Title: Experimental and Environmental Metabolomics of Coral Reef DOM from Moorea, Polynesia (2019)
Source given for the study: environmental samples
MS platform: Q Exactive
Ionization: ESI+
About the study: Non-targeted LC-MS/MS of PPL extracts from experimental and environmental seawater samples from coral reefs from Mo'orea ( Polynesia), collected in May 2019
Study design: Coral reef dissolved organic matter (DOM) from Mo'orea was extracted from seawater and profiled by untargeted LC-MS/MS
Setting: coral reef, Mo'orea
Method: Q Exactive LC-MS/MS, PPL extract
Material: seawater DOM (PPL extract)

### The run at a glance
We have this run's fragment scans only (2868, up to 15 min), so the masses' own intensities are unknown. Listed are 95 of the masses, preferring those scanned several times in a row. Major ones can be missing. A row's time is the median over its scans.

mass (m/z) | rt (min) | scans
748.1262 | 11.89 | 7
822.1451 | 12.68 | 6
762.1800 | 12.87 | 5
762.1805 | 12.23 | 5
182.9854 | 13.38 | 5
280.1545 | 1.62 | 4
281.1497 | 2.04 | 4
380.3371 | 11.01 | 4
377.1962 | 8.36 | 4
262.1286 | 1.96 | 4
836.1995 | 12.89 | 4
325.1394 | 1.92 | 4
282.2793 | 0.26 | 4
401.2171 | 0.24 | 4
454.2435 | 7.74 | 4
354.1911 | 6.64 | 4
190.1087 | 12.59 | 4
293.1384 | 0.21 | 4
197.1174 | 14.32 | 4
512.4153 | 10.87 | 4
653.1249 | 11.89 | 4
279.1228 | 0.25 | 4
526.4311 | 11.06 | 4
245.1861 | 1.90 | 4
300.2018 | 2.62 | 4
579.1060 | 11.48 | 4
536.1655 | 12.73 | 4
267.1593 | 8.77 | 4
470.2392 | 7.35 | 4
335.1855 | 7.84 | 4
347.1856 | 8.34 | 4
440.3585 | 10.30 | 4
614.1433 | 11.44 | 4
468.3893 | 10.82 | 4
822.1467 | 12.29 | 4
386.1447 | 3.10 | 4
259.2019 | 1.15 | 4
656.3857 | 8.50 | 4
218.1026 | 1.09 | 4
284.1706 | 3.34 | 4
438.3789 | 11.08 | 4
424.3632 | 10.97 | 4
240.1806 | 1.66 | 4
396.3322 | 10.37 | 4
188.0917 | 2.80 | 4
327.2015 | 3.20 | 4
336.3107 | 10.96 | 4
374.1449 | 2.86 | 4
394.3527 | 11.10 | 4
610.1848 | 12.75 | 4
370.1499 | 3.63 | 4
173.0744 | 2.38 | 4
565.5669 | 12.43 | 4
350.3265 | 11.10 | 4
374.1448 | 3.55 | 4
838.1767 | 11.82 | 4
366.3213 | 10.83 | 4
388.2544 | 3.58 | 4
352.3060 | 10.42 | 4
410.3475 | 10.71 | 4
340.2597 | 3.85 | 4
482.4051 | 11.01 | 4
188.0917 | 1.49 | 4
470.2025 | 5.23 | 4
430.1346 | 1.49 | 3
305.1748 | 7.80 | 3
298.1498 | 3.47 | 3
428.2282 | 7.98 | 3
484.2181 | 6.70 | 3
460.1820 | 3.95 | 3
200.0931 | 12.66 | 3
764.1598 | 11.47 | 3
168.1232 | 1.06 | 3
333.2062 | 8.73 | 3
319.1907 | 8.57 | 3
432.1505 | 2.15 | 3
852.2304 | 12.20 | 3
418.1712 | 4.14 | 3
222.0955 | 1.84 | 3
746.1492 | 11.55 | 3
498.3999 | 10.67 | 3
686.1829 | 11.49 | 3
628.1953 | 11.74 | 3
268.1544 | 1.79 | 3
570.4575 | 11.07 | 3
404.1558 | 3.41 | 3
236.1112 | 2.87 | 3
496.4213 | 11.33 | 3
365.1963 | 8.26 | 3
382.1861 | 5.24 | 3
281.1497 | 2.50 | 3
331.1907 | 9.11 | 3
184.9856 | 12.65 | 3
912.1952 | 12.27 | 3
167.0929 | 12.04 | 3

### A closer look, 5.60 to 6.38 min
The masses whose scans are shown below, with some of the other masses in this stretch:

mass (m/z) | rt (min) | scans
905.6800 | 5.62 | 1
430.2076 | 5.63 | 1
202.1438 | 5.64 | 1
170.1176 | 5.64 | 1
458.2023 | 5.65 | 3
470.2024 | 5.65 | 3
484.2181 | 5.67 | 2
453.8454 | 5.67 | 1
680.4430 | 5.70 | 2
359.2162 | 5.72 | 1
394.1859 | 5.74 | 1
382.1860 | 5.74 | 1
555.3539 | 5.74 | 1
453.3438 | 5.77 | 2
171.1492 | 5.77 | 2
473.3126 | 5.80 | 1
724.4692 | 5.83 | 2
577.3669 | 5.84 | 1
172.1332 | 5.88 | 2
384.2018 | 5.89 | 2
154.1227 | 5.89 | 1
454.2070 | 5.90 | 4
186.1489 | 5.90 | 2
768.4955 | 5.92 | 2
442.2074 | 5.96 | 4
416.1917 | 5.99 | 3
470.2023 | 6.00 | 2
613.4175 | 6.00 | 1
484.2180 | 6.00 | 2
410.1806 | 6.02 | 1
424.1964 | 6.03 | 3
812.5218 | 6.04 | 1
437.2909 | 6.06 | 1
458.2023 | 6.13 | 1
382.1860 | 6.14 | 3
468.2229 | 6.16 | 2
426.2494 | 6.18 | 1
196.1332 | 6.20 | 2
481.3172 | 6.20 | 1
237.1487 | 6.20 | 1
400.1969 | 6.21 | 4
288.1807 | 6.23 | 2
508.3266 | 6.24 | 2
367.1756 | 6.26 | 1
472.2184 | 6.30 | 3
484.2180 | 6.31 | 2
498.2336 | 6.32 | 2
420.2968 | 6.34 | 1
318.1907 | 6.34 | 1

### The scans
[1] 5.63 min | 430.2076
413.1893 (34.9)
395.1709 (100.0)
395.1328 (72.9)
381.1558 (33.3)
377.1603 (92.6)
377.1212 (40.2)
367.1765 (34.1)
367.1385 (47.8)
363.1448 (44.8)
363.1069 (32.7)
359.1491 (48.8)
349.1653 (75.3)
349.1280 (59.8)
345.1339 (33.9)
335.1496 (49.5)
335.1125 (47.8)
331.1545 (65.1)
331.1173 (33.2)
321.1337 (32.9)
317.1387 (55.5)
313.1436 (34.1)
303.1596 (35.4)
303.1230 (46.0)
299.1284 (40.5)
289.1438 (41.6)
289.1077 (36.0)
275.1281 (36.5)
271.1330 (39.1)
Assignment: C20H32NO9+; most likely C20H28O9 as [M+NH4]+. No structure assigned. Confidence 0.98.
Peak formulas, by exact mass: 395.1709: C20H27O8+ loss of H2O + NH3 | 381.1558: C19H25O8+ | 377.1603: C20H25O7+ loss of 2 H2O + NH3 | 367.1765: C19H27O7+ loss of CH5NO2 | 367.1385: C18H23O8+ | 363.1448: C19H23O7+ | 359.1491: C20H23O6+ | 349.1653: C19H25O6+ | 349.1280: C18H21O7+ | 345.1339: C19H21O6+ | 335.1496: C18H23O6+ | 335.1125: C17H19O7+ | 331.1545: C19H23O5+ | 331.1173: C18H19O6+ | 321.1337: C17H21O6+ | 317.1387: C18H21O5+ | 313.1436: C19H21O4+ | 303.1596: C18H23O4+ | 303.1230: C17H19O5+ | 299.1284: C18H19O4+ | 289.1438: C17H21O4+ | 271.1330: C17H19O3+

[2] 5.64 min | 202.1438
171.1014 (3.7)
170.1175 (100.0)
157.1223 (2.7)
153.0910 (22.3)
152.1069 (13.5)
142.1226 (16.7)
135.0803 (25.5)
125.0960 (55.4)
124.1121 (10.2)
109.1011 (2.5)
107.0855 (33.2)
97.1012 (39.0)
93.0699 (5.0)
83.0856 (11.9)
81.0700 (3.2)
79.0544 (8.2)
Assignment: Composition C10H20NO3+; not identified further. Confidence 1.00. Class: Fatty Acyls.
Peak formulas, by exact mass: 170.1175: C9H16NO2+ loss of CH4O | 153.0910: C9H13O2+ | 152.1069: C9H14NO+ | 142.1226: C8H16NO+ loss of C2H4O2 | 135.0803: C9H11O+ | 125.0960: C8H13O+ loss of C2H7NO2 | 124.1121: C8H14N+ loss of C2H6O3 | 107.0855: C8H11+ | 97.1012: C7H13+ loss of C3H7NO3 | 93.0699: C7H9+ | 83.0856: C6H11+ loss of C4H9NO3 | 79.0544: C6H7+

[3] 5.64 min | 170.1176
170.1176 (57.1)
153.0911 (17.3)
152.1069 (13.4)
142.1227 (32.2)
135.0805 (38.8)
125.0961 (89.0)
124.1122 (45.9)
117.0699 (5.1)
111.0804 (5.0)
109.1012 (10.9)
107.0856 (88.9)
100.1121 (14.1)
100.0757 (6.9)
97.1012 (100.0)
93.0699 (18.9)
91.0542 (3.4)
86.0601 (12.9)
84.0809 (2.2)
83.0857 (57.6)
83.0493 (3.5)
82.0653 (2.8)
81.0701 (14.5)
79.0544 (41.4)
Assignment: Composition C9H16NO2+; not identified further. May be an in-source fragment. Confidence 1.00.
Peak formulas, by exact mass: 170.1176: precursor | 153.0911: C9H13O2+ loss of NH3 | 152.1069: C9H14NO+ loss of H2O | 142.1227: C8H16NO+ loss of CO | 135.0805: C9H11O+ loss of H2O + NH3 | 125.0961: C8H13O+ loss of CH3NO | 124.1122: C8H14N+ loss of CH2O2 | 117.0699: C9H9+ loss of 2 H2O + NH3 | 111.0804: C7H11O+ loss of C2H5NO | 109.1012: C8H13+ loss of CH3NO2 | 107.0856: C8H11+ loss of CH5NO2 | 100.1121: C6H14N+ loss of C3H2O2 | 100.0757: C5H10NO+ loss of C4H6O | 97.1012: C7H13+ loss of C2H3NO2 | 93.0699: C7H9+ loss of C2H7NO2 | 86.0601: C4H8NO+ loss of C5H8O | 83.0857: C6H11+ loss of C3H5NO2 | 81.0701: C6H9+ loss of C3H7NO2 | 79.0544: C6H7+ loss of C3H9NO2

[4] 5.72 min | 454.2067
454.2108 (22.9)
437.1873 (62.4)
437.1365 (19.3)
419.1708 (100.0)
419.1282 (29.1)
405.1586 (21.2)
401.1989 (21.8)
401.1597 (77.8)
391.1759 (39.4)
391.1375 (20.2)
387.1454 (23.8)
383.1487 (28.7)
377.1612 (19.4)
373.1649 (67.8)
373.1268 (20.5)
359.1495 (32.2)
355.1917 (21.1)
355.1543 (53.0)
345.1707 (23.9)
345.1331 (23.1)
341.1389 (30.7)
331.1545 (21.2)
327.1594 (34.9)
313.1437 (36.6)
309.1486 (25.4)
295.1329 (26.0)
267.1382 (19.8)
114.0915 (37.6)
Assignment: Composition C22H32NO9+; not identified further. Confidence 0.99.
Peak formulas, by exact mass: 454.2108: precursor | 419.1708: C22H27O8+ loss of H2O + NH3 | 401.1597: C22H25O7+ loss of 2 H2O + NH3 | 391.1759: C21H27O7+ loss of CH5NO2 | 387.1454: C21H23O7+ | 383.1487: C22H23O6+ | 377.1612: C20H25O7+ loss of C2H7NO2 | 373.1649: C21H25O6+ | 359.1495: C20H23O6+ | 355.1543: C21H23O5+ | 345.1707: C20H25O5+ loss of C2H7NO4 | 345.1331: C19H21O6+ | 341.1389: C20H21O5+ | 331.1545: C19H23O5+ loss of C3H9NO4 | 327.1594: C20H23O4+ | 313.1437: C19H21O4+ | 309.1486: C20H21O3+ | 295.1329: C19H19O3+

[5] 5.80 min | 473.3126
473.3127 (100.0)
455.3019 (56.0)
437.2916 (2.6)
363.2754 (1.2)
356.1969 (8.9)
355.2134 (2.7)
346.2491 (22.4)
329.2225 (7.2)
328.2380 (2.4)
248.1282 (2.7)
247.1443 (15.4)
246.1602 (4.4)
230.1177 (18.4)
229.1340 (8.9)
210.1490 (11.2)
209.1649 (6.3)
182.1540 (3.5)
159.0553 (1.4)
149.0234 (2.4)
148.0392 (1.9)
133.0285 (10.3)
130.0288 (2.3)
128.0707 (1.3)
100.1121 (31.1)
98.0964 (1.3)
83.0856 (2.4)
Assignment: C26H41N4O4+; most likely C26H40N4O4 as [M+H]+. No structure assigned. Confidence 0.98.
Peak formulas, by exact mass: 473.3127: precursor | 455.3019: C26H39N4O3+ loss of H2O | 437.2916: C26H37N4O2+ loss of 2 H2O | 356.1969: C20H26N3O3+ loss of C6H15NO | 355.2134: C20H27N4O2+ loss of C6H14O2 | 346.2491: C20H32N3O2+ loss of C6H9NO2 | 329.2225: C20H29N2O2+ loss of C6H12N2O2 | 328.2380: C20H30N3O+ loss of C6H11NO3 | 248.1282: C14H18NO3+ | 247.1443: C14H19N2O2+ | 246.1602: C14H20N3O+ | 230.1177: C14H16NO2+ | 229.1340: C14H17N2O+ | 210.1490: C12H20NO2+ | 209.1649: C12H21N2O+ | 182.1540: C11H20NO+ | 149.0234: C8H5O3+ | 133.0285: C8H5O2+ | 100.1121: C6H14N+ | 83.0856: C6H11+

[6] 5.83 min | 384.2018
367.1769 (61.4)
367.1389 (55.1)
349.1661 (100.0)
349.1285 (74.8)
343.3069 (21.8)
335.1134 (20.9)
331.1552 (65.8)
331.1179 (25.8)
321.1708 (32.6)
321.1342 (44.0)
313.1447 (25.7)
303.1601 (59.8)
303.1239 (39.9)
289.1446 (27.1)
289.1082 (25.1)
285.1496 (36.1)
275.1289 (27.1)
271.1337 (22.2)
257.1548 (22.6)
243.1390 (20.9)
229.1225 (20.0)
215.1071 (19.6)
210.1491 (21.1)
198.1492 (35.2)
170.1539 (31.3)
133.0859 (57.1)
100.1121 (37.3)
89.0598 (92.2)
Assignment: Composition C19H30NO7+; not identified further. Confidence 1.00.
Peak formulas, by exact mass: 367.1769: C19H27O7+ loss of NH3 | 349.1661: C19H25O6+ loss of H2O + NH3 | 331.1552: C19H23O5+ loss of 2 H2O + NH3 | 321.1708: C18H25O5+ loss of CH5NO2 | 321.1342: C17H21O6+ | 313.1447: C19H21O4+ | 303.1601: C18H23O4+ | 303.1239: C17H19O5+ | 289.1446: C17H21O4+ | 289.1082: C16H17O5+ | 285.1496: C18H21O3+ | 275.1289: C16H19O4+ | 271.1337: C17H19O3+ | 257.1548: C17H21O2+ | 243.1390: C16H19O2+ | 210.1491: C12H20NO2+ loss of C7H10O5 | 198.1492: C11H20NO2+ loss of C8H10O5 | 170.1539: C10H20NO+ | 133.0859: C6H13O3+ | 89.0598: C4H9O2+

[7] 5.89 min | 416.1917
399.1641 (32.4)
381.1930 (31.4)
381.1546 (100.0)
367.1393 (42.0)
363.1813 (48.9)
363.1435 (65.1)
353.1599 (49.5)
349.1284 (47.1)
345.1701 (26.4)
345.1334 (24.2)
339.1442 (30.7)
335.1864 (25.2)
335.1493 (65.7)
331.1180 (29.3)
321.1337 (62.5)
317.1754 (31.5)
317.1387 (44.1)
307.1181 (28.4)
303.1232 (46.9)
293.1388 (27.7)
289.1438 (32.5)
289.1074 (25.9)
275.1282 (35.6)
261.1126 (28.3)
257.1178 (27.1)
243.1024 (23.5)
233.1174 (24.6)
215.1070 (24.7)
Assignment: C19H30NO9+; most likely C19H26O9 as [M+NH4]+. No structure assigned. Confidence 0.93.
Peak formulas, by exact mass: 399.1641: C19H27O9+ loss of NH3 | 381.1546: C19H25O8+ loss of H2O + NH3 | 367.1393: C18H23O8+ | 363.1435: C19H23O7+ loss of 2 H2O + NH3 | 353.1599: C18H25O7+ loss of CH5NO2 | 349.1284: C18H21O7+ | 345.1334: C19H21O6+ | 339.1442: C17H23O7+ loss of C2H7NO2 | 335.1493: C18H23O6+ | 331.1180: C18H19O6+ | 321.1337: C17H21O6+ | 317.1387: C18H21O5+ | 307.1181: C16H19O6+ | 303.1232: C17H19O5+ | 293.1388: C16H21O5+ loss of C3H9NO4 | 289.1438: C17H21O4+ | 289.1074: C16H17O5+ | 275.1282: C16H19O4+ | 257.1178: C16H17O3+ | 233.1174: C14H17O3+ loss of C5H13NO6 | 215.1070: C14H15O2+

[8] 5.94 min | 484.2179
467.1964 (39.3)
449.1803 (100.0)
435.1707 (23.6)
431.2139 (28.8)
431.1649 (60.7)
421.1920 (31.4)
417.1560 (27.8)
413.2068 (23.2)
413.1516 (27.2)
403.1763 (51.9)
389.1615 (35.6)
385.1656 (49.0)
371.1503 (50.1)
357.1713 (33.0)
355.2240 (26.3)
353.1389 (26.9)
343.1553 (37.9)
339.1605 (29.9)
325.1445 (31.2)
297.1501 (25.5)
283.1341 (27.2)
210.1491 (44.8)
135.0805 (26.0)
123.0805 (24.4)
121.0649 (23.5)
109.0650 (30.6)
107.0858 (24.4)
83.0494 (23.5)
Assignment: Composition C23H34NO10+; not identified further. Confidence 1.00.
Peak formulas, by exact mass: 449.1803: C23H29O9+ loss of H2O + NH3 | 431.2139: C20H33NO9+• | 417.1560: C22H25O8+ | 403.1763: C22H27O7+ | 385.1656: C22H25O6+ | 371.1503: C21H23O6+ | 357.1713: C21H25O5+ | 353.1389: C21H21O5+ | 343.1553: C20H23O5+ | 339.1605: C21H23O4+ | 325.1445: C20H21O4+ | 210.1491: C12H20NO2+ | 135.0805: C9H11O+ | 123.0805: C8H11O+ | 121.0649: C8H9O+ | 109.0650: C7H9O+ | 107.0858: C8H11+ | 83.0494: C5H7O+

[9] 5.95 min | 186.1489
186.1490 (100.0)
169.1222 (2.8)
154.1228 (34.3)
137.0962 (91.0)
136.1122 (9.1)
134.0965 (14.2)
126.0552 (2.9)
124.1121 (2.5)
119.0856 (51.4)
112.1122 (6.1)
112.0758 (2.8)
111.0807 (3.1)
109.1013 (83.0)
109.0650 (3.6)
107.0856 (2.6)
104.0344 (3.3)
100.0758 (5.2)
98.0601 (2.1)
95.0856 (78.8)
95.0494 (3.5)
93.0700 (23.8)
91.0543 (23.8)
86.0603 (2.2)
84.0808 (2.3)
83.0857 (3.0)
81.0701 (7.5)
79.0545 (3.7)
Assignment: Composition C10H20NO2+; not identified further. Confidence 1.00.
Peak formulas, by exact mass: 186.1490: precursor | 154.1228: C9H16NO+ loss of CH4O | 137.0962: C9H13O+ | 136.1122: C9H14N+ | 134.0965: C9H12N+ | 119.0856: C9H11+ | 112.1122: C7H14N+ loss of C3H6O2 | 109.1013: C8H13+ loss of C2H7NO2 | 100.0758: C5H10NO+ loss of C5H10O | 95.0856: C7H11+ loss of C3H9NO2 | 93.0700: C7H9+ | 91.0543: C7H7+ | 81.0701: C6H9+ loss of C4H11NO2 | 79.0545: C6H7+

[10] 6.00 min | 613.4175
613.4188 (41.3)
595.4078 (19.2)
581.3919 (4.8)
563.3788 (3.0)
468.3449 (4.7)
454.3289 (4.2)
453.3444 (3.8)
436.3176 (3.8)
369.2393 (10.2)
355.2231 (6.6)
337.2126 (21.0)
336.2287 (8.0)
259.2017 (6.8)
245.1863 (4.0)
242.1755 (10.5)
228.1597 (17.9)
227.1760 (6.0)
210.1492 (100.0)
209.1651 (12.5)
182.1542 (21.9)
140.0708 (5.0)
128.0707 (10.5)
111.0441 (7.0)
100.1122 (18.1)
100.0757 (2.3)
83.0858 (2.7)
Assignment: C31H57N4O8+; most likely C31H56N4O8 as [M+H]+. No structure assigned. Confidence 0.91. Class: Fatty Acyls.
Peak formulas, by exact mass: 613.4188: precursor | 595.4078: C31H55N4O7+ loss of H2O | 581.3919: C30H53N4O7+ loss of CH4O | 454.3289: C24H44N3O5+ loss of C7H13NO3 | 369.2393: C19H33N2O5+ | 355.2231: C18H31N2O5+ | 337.2126: C18H29N2O4+ | 336.2287: C18H30N3O3+ | 259.2017: C13H27N2O3+ | 245.1863: C12H25N2O3+ | 242.1755: C13H24NO3+ | 228.1597: C12H22NO3+ | 227.1760: C12H23N2O2+ | 210.1492: C12H20NO2+ | 209.1651: C12H21N2O+ | 182.1542: C11H20NO+ | 140.0708: C7H10NO2+ | 128.0707: C6H10NO2+ | 111.0441: C6H7O2+ | 100.1122: C6H14N+

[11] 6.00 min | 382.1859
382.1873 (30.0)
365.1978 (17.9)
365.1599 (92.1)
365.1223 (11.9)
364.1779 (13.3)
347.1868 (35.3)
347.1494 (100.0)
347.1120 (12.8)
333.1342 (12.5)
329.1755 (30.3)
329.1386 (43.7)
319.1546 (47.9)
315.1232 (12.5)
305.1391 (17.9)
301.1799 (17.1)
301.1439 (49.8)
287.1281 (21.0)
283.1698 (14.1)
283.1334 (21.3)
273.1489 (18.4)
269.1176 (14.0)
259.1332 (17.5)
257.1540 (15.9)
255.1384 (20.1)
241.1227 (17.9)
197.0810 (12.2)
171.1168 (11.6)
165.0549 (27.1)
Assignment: Composition C19H28NO7+; not identified further. Confidence 1.00.
Peak formulas, by exact mass: 382.1873: precursor | 365.1599: C19H25O7+ loss of NH3 | 347.1494: C19H23O6+ loss of H2O + NH3 | 333.1342: C18H21O6+ | 329.1386: C19H21O5+ loss of 2 H2O + NH3 | 319.1546: C18H23O5+ loss of CH5NO2 | 315.1232: C18H19O5+ | 305.1391: C17H21O5+ loss of C2H7NO2 | 301.1439: C18H21O4+ | 287.1281: C17H19O4+ | 283.1334: C18H19O3+ | 273.1489: C17H21O3+ loss of C2H7NO4 | 269.1176: C17H17O3+ | 259.1332: C16H19O3+ loss of C3H9NO4 | 257.1540: C17H21O2+ loss of C2H7NO5 | 255.1384: C17H19O2+ | 241.1227: C16H17O2+ | 197.0810: C10H13O4+ loss of C9H15NO3 | 171.1168: C13H15+ | 165.0549: C9H9O3+

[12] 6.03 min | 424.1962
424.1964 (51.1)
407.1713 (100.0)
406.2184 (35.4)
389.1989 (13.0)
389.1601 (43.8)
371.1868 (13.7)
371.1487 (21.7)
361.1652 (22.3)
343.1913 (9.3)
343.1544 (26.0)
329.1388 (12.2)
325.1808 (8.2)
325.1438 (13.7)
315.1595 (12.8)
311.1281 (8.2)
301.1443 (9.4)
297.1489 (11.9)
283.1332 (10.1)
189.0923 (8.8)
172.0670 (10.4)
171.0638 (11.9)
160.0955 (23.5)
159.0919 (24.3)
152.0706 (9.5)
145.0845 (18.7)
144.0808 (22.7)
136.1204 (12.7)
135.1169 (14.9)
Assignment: Composition C21H30NO8+; not identified further. Confidence 0.95.
Peak formulas, by exact mass: 424.1964: precursor | 407.1713: C21H27O8+ loss of NH3 | 389.1601: C21H25O7+ loss of H2O + NH3 | 371.1487: C21H23O6+ loss of 2 H2O + NH3 | 361.1652: C20H25O6+ loss of CH5NO2 | 343.1544: C20H23O5+ | 329.1388: C19H21O5+ | 325.1438: C20H21O4+ | 315.1595: C19H23O4+ loss of C2H7NO4 | 311.1281: C19H19O4+ | 301.1443: C18H21O4+ loss of C3H9NO4 | 297.1489: C19H21O3+ | 283.1332: C18H19O3+ | 152.0706: C8H10NO2+ | 135.1169: C10H15+

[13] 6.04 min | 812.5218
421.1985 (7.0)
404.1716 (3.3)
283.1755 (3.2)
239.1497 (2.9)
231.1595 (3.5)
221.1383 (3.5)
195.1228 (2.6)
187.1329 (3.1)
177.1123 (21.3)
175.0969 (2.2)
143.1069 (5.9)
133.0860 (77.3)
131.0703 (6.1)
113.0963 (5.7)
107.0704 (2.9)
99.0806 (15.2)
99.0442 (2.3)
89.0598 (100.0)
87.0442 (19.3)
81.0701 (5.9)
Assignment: C36H78NO18+; most likely C36H74O18 as [M+NH4]+. No structure assigned. Confidence 0.91. Class: Organooxygen compounds.
Peak formulas, by exact mass: 177.1123: C8H17O4+ | 143.1069: C8H15O2+ | 133.0860: C6H13O3+ | 131.0703: C6H11O3+ | 113.0963: C7H13O+ | 99.0806: C6H11O+ | 89.0598: C4H9O2+ | 87.0442: C4H7O2+ | 81.0701: C6H9+

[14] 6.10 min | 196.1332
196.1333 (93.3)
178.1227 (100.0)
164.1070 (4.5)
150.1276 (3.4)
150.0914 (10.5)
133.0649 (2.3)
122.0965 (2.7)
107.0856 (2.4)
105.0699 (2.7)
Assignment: Composition C11H18NO2+; not identified further. Confidence 1.00.
Peak formulas, by exact mass: 196.1333: precursor | 178.1227: C11H16NO+ loss of H2O | 164.1070: C10H14NO+ loss of CH4O | 150.0914: C9H12NO+ loss of C2H6O

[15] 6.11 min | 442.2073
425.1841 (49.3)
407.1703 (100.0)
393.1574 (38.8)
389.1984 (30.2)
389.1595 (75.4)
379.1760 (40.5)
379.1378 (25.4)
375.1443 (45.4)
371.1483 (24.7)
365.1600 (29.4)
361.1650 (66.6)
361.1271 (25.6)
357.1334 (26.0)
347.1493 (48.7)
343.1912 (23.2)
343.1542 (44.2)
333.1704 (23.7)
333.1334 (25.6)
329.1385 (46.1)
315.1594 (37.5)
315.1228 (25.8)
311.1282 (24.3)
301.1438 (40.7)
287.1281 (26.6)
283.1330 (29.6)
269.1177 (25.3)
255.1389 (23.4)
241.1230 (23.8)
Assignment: C21H32NO9+; most likely C21H28O9 as [M+NH4]+. No structure assigned. Confidence 0.98.
Peak formulas, by exact mass: 407.1703: C21H27O8+ loss of H2O + NH3 | 389.1595: C21H25O7+ loss of 2 H2O + NH3 | 379.1760: C20H27O7+ loss of CH5NO2 | 379.1378: C19H23O8+ | 375.1443: C20H23O7+ | 371.1483: C21H23O6+ | 365.1600: C19H25O7+ loss of C2H7NO2 | 361.1650: C20H25O6+ | 361.1271: C19H21O7+ | 357.1334: C20H21O6+ | 347.1493: C19H23O6+ | 343.1542: C20H23O5+ | 333.1704: C19H25O5+ loss of C2H7NO4 | 333.1334: C18H21O6+ | 329.1385: C19H21O5+ | 315.1594: C19H23O4+ | 315.1228: C18H19O5+ | 311.1282: C19H19O4+ | 301.1438: C18H21O4+ | 283.1330: C18H19O3+ | 241.1230: C16H17O2+

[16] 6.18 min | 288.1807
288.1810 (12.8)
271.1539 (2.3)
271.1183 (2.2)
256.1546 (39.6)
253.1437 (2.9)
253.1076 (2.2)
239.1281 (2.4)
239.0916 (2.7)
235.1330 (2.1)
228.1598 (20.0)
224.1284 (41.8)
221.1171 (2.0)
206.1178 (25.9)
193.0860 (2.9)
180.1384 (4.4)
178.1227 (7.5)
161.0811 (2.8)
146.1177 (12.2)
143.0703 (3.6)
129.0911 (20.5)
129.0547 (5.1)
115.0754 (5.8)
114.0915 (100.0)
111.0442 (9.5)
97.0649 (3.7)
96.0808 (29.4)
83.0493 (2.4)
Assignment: Composition C14H26NO5+; not identified further. Confidence 1.00.
Peak formulas, by exact mass: 288.1810: precursor | 256.1546: C13H22NO4+ loss of CH4O | 228.1598: C12H22NO3+ loss of C2H4O2 | 224.1284: C12H18NO3+ | 206.1178: C12H16NO2+ | 180.1384: C11H18NO+ loss of C3H8O4 | 178.1227: C11H16NO+ | 146.1177: C7H16NO2+ loss of C7H10O3 | 129.0911: C7H13O2+ loss of C7H13NO3 | 129.0547: C6H9O3+ loss of C8H17NO2 | 115.0754: C6H11O2+ loss of C8H15NO3 | 114.0915: C6H12NO+ loss of C8H14O4 | 111.0442: C6H7O2+ loss of C8H19NO3 | 96.0808: C6H10N+ loss of C8H16O5

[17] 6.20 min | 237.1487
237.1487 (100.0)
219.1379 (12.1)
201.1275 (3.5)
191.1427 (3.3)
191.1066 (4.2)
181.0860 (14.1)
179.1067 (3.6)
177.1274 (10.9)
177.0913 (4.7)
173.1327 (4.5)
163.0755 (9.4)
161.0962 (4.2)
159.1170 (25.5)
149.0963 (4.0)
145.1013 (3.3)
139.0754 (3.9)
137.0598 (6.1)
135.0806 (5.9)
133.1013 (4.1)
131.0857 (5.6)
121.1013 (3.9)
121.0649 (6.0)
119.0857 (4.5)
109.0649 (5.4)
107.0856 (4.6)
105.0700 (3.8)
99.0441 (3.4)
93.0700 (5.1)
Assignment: C14H21O3+; most likely C14H20O3 as [M+H]+. No structure assigned. Confidence 0.90.
Peak formulas, by exact mass: 237.1487: precursor | 219.1379: C14H19O2+ loss of H2O | 201.1275: C14H17O+ loss of 2 H2O | 191.1427: C13H19O+ loss of CH2O2 | 191.1066: C12H15O2+ loss of C2H6O | 181.0860: C10H13O3+ loss of C4H8 | 179.1067: C11H15O2+ loss of C3H6O | 177.1274: C12H17O+ loss of C2H4O2 | 177.0913: C11H13O2+ loss of C3H8O | 173.1327: C13H17+ loss of CH2O2 + H2O | 163.0755: C10H11O2+ loss of C4H10O | 161.0962: C11H13O+ loss of C3H8O2 | 159.1170: C12H15+ loss of C2H6O3 | 149.0963: C10H13O+ loss of C4H8O2 | 145.1013: C11H13+ loss of C3H8O3 | 139.0754: C8H11O2+ loss of C6H10O | 137.0598: C8H9O2+ loss of C6H12O | 135.0806: C9H11O+ loss of C5H10O2 | 133.1013: C10H13+ loss of C4H8O3 | 131.0857: C10H11+ loss of C4H10O3 | 121.1013: C9H13+ loss of C5H8O3 | 121.0649: C8H9O+ loss of C6H12O2 | 119.0857: C9H11+ loss of C5H10O3 | 109.0649: C7H9O+ loss of C7H12O2 | 107.0856: C8H11+ loss of C6H10O3 | 105.0700: C8H9+ loss of C6H12O3 | 99.0441: C5H7O2+ loss of C9H14O | 93.0700: C7H9+ loss of C7H12O3

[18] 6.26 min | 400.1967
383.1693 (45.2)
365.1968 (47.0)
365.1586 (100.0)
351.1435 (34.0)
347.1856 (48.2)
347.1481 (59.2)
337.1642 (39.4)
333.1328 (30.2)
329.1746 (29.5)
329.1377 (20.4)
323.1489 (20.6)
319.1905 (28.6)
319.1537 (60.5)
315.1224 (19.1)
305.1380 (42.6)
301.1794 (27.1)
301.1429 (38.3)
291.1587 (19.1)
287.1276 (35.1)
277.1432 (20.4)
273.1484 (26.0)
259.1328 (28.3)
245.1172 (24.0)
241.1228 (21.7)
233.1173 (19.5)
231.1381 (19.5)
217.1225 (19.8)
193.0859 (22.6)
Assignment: C19H30NO8+; most likely C19H26O8 as [M+NH4]+. No structure assigned. Confidence 0.97.
Peak formulas, by exact mass: 383.1693: C19H27O8+ loss of NH3 | 365.1586: C19H25O7+ loss of H2O + NH3 | 351.1435: C18H23O7+ | 347.1481: C19H23O6+ loss of 2 H2O + NH3 | 337.1642: C18H25O6+ loss of CH5NO2 | 333.1328: C18H21O6+ | 329.1377: C19H21O5+ | 323.1489: C17H23O6+ loss of C2H7NO2 | 319.1537: C18H23O5+ | 315.1224: C18H19O5+ | 305.1380: C17H21O5+ | 301.1429: C18H21O4+ | 291.1587: C17H23O4+ loss of C2H7NO4 | 287.1276: C17H19O4+ | 277.1432: C16H21O4+ loss of C3H9NO4 | 273.1484: C17H21O3+ | 259.1328: C16H19O3+ | 241.1228: C16H17O2+ | 233.1173: C14H17O3+ loss of C5H13NO5 | 231.1381: C15H19O2+ loss of C4H11NO6 | 217.1225: C14H17O2+ loss of C5H13NO6 | 193.0859: C11H13O3+

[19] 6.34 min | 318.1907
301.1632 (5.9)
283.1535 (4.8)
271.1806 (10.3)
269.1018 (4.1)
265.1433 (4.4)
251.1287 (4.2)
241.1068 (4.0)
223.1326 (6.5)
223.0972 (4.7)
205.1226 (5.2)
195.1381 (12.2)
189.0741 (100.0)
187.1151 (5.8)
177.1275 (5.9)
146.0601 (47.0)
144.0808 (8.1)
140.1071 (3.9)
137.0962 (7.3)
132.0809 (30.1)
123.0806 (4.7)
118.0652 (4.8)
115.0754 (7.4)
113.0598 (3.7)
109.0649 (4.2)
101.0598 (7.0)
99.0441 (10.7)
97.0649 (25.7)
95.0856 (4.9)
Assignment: Tentative composition C15H28NO6+. This ion alone may not settle the call. Confidence 0.60.
Peak formulas, by exact mass: 283.1535: C15H23O5+ loss of H2O + NH3 | 265.1433: C15H21O4+ loss of 2 H2O + NH3 | 251.1287: C14H19O4+ | 241.1068: C12H17O5+ | 223.1326: C13H19O3+ | 223.0972: C12H15O4+ | 205.1226: C13H17O2+ | 195.1381: C12H19O2+ loss of C3H9NO4 | 177.1275: C12H17O+ | 146.0601: C9H8NO+ | 144.0808: C10H10N+ | 137.0962: C9H13O+ loss of C6H15NO5 | 132.0809: C9H10N+ | 123.0806: C8H11O+ loss of C7H17NO5 | 118.0652: C8H8N+ | 115.0754: C6H11O2+ | 109.0649: C7H9O+ | 101.0598: C5H9O2+ | 99.0441: C5H7O2+ | 97.0649: C6H9O+ | 95.0856: C7H11+

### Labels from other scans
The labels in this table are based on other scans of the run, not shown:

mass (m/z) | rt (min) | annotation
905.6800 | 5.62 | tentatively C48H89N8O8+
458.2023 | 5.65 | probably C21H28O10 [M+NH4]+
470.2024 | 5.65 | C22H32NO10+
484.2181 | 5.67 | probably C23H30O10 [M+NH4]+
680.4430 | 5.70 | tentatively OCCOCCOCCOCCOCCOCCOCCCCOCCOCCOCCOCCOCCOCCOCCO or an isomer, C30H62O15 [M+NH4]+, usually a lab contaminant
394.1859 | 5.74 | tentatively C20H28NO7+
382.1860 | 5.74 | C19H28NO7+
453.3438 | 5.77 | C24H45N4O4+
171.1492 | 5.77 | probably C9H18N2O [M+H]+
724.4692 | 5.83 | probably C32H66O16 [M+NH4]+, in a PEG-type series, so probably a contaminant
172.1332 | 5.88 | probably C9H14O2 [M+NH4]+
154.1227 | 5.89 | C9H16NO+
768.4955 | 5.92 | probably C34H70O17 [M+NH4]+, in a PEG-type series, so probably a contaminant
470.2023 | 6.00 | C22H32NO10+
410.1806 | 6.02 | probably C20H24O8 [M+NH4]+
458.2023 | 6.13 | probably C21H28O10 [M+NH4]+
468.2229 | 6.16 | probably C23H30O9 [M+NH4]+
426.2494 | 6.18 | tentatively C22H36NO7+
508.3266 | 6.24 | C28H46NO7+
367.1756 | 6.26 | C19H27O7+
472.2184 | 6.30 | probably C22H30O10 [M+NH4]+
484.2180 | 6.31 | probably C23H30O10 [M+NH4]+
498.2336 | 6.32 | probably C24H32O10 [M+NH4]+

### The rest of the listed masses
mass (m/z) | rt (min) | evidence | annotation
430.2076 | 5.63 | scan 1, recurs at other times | probably C20H28O9 [M+NH4]+ (perhaps background, or a peak's tail)
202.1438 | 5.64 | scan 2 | C10H20NO3+
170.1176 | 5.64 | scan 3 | C9H16NO2+
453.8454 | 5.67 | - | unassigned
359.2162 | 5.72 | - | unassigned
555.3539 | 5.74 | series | probably a PEG-type polymer or detergent, one of a series with steps of C2H4O
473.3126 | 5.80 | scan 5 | probably C26H40N4O4 [M+H]+
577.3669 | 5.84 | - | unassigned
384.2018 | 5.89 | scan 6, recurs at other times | C19H30NO7+ (perhaps background, or a peak's tail)
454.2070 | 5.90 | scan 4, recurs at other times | C22H32NO9+ (perhaps background, or a peak's tail)
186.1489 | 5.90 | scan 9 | C10H20NO2+
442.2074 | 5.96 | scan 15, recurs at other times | probably C21H28O9 [M+NH4]+ (perhaps background, or a peak's tail)
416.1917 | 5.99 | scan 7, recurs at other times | probably C19H26O9 [M+NH4]+ (perhaps background, or a peak's tail)
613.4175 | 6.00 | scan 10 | probably C31H56N4O8 [M+H]+
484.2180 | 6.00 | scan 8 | C23H34NO10+
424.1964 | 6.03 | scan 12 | C21H30NO8+
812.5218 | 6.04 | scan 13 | probably C36H74O18 [M+NH4]+, in a PEG-type series, so probably a contaminant
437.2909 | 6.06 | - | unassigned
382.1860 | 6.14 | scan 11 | C19H28NO7+
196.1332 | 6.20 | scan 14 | C11H18NO2+
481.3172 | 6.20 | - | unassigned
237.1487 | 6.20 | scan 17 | probably C14H20O3 [M+H]+
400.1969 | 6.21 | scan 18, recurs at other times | probably C19H26O8 [M+NH4]+ (perhaps background, or a peak's tail)
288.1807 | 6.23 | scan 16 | C14H26NO5+
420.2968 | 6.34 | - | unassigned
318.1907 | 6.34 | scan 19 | tentatively C15H28NO6+